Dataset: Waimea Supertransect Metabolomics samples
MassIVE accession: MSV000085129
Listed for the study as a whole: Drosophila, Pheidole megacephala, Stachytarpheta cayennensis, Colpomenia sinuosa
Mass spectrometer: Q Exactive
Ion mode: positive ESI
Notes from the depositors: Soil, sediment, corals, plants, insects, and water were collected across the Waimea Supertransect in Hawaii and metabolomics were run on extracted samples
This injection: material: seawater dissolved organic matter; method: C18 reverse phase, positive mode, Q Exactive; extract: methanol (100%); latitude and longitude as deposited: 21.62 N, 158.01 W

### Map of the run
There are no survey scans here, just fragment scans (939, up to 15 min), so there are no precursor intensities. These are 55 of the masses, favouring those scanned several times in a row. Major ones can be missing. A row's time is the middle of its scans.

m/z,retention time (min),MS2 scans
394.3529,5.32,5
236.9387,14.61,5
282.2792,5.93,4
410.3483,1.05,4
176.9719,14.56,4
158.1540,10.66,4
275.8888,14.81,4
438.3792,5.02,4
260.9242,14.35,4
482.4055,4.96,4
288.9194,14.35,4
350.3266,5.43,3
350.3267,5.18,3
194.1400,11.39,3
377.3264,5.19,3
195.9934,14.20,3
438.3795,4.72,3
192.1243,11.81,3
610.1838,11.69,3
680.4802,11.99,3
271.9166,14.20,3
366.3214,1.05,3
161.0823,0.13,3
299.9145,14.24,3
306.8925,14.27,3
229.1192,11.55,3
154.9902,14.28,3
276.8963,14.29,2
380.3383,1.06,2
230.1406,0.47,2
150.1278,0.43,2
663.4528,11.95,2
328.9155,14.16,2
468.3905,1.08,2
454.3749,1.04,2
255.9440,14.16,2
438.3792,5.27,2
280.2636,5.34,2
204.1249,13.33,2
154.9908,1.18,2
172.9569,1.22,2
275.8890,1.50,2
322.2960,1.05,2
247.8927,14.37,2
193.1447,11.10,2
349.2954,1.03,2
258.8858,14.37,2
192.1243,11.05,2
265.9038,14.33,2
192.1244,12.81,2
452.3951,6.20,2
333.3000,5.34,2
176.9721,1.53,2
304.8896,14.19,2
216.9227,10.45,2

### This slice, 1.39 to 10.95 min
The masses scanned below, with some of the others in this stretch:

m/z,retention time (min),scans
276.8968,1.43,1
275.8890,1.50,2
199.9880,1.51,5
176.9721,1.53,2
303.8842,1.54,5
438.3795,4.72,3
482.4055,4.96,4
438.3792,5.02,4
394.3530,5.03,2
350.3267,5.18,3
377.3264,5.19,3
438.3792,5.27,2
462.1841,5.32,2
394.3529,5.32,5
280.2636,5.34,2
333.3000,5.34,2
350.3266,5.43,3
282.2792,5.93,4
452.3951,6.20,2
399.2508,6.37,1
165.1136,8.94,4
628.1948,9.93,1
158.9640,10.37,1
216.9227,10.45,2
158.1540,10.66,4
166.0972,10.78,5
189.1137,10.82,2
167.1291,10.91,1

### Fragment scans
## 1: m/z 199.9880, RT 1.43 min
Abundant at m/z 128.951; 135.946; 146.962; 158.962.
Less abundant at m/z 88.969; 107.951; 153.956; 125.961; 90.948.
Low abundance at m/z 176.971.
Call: Reads as inorganic or metal-containing ion.

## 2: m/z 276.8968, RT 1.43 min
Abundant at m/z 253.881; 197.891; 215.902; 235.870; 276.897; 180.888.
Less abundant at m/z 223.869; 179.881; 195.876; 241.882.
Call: Reads as inorganic or metal-containing ion.

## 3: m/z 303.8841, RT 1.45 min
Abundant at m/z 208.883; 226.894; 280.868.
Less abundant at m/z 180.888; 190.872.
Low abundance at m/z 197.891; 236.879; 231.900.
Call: Reads as inorganic or metal-containing ion.

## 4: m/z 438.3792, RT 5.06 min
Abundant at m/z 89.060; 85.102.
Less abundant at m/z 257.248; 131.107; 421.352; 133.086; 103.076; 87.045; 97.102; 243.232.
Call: Ion C23H52NO6+, likely [M+NH4]+ of C23H48O6; structure open.
Peak formulas, by exact mass: 131.107 C7H15O2+; 103.076 C5H11O2+; 97.102 C7H13+; 87.045 C4H7O2+; 85.102 C6H13+

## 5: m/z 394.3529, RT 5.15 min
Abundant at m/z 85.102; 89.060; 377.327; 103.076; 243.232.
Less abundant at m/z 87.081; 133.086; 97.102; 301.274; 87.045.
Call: Ion C21H48NO5+, likely [M+NH4]+ of C21H44O5; structure open. Class: Organooxygen compounds.
Peak formulas, by exact mass: 377.327 C21H45O5+ (NH3 lost); 301.274 C18H37O3+; 103.076 C5H11O2+; 97.102 C7H13+; 87.081 C5H11O+; 87.045 C4H7O2+; 85.102 C6H13+
Candidates for C21H44O5 [M+NH4]+, with the chance of each: 2-[2-[2-(2-tridecoxyethoxy)ethoxy]ethoxy]ethanol, CCCCCCCCCCCCCOCCOCCOCCOCCO (27%); CCCCCCCCCCCCOCCCOCCOCCOCCO (in silico) (4%); none of these (69%)

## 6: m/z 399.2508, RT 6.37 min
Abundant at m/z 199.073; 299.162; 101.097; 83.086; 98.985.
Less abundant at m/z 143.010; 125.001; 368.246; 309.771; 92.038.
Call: Formula C18H39O7P, ion [M+H]+. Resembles Tri(butoxyethyl)phosphate (CCCCOCCOP(=O)(OCCOCCCC)OCCOCCCC) but not peak for peak; possibly an isomer. Class: Organic acids and derivatives / Organic phosphoric acids and derivatives.
Peak formulas, by exact mass: 299.162 C12H28O6P+ (C6H12O lost); 199.073 C6H16O5P+; 143.010 C2H8O5P+; 125.001 C2H6O4P+; 101.097 C6H13O+; 98.985 H4O4P+; 83.086 C6H11+

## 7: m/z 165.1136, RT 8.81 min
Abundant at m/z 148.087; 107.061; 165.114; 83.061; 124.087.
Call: Ion formula C8H13N4+; adduct and structure open.
Peak formulas, by exact mass: 165.114 precursor; 148.087 C8H10N3+ (NH3 lost); 124.087 C6H10N3+ (C2H3N lost); 107.061 C6H7N2+ (C2H6N2 lost); 83.061 C4H7N2+ (C4H6N2 lost)

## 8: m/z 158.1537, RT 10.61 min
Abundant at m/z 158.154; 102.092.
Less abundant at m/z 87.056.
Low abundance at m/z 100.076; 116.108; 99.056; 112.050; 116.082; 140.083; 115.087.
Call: Ion C9H20NO+, likely [M+H]+ of C9H19NO; structure open.
Peak formulas, by exact mass: 158.154 precursor; 116.108 C6H14NO+ (C3H6 lost); 102.092 C5H12NO+ (C4H8 lost); 100.076 C5H10NO+ (C4H10 lost)

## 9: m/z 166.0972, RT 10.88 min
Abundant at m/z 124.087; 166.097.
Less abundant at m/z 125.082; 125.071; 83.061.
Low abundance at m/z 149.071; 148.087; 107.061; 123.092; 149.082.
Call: Ion C8H12N3O+, likely [M+H]+ of C8H11N3O; structure open.
Peak formulas, by exact mass: 166.097 precursor; 149.071 C8H9N2O+ (NH3 lost); 125.071 C6H9N2O+ (C2H3N lost); 124.087 C6H10N3+ (C2H2O lost); 83.061 C4H7N2+ (C4H5NO lost)
Candidates for C8H11N3O [M+H]+, with the chance of each: N-(2,5-dimethylpyrimidin-4-yl)acetamide, CC(=O)Nc1nc(C)ncc1C (in silico) (9%); CC(=O)Nc1cnc(C)nc1C (in silico) (4%); CC(=O)Nc1nc(C)cnc1C (in silico) (4%); none of these (83%)

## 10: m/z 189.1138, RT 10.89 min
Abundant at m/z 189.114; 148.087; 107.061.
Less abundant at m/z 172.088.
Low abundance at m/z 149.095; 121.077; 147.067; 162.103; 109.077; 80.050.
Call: Ion formula C10H13N4+; adduct and structure open.
Peak formulas, by exact mass: 189.114 precursor; 172.088 C10H10N3+ (NH3 lost); 148.087 C8H10N3+ (C2H3N lost); 147.067 C7H7N4+ (C3H6 lost); 121.077 C7H9N2+ (C3H4N2 lost); 107.061 C6H7N2+ (C4H6N2 lost)

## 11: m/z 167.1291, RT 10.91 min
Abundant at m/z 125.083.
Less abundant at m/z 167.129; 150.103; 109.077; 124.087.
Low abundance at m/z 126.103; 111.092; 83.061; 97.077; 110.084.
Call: Ion formula C8H15N4+; adduct and structure open.
Peak formulas, by exact mass: 167.129 precursor; 150.103 C8H12N3+ (NH3 lost); 126.103 C6H12N3+ (C2H3N lost); 125.083 C5H9N4+ (C3H6 lost); 124.087 C6H10N3+ (C2H5N lost); 109.077 C6H9N2+ (C2H6N2 lost)

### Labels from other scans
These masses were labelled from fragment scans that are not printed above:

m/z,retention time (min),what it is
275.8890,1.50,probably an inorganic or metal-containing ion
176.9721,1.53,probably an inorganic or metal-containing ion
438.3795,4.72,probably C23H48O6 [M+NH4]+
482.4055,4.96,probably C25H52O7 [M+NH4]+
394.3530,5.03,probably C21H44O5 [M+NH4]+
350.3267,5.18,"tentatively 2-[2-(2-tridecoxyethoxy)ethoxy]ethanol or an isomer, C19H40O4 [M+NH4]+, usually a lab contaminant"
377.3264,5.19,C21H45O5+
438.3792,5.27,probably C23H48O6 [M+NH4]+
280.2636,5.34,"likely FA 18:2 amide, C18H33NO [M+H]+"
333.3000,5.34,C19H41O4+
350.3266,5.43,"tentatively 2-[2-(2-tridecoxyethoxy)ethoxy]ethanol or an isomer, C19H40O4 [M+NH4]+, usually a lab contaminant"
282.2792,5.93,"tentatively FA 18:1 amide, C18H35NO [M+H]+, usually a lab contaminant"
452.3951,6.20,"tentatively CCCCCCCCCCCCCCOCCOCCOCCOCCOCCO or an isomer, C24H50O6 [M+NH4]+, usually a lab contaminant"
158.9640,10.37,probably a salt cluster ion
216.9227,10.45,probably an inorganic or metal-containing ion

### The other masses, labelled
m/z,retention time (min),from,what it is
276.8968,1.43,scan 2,probably an inorganic or metal-containing ion
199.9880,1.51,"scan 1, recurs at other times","probably an inorganic or metal-containing ion (perhaps background, or a peak's tail)"
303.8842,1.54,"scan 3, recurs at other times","probably an inorganic or metal-containing ion (perhaps background, or a peak's tail)"
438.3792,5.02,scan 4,probably C23H48O6 [M+NH4]+
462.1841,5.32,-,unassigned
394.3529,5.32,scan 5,probably C21H44O5 [M+NH4]+
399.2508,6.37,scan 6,"tentatively Tri(butoxyethyl)phosphate or an isomer, C18H39O7P [M+H]+, usually a lab contaminant"
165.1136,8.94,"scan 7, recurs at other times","C8H13N4+ (perhaps background, or a peak's tail)"
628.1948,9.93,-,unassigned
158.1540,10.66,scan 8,probably C9H19NO [M+H]+
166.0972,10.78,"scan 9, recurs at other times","probably C8H11N3O [M+H]+ (perhaps background, or a peak's tail)"
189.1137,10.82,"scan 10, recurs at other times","C10H13N4+ (perhaps background, or a peak's tail)"
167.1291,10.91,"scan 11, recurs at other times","C8H15N4+ (perhaps background, or a peak's tail)"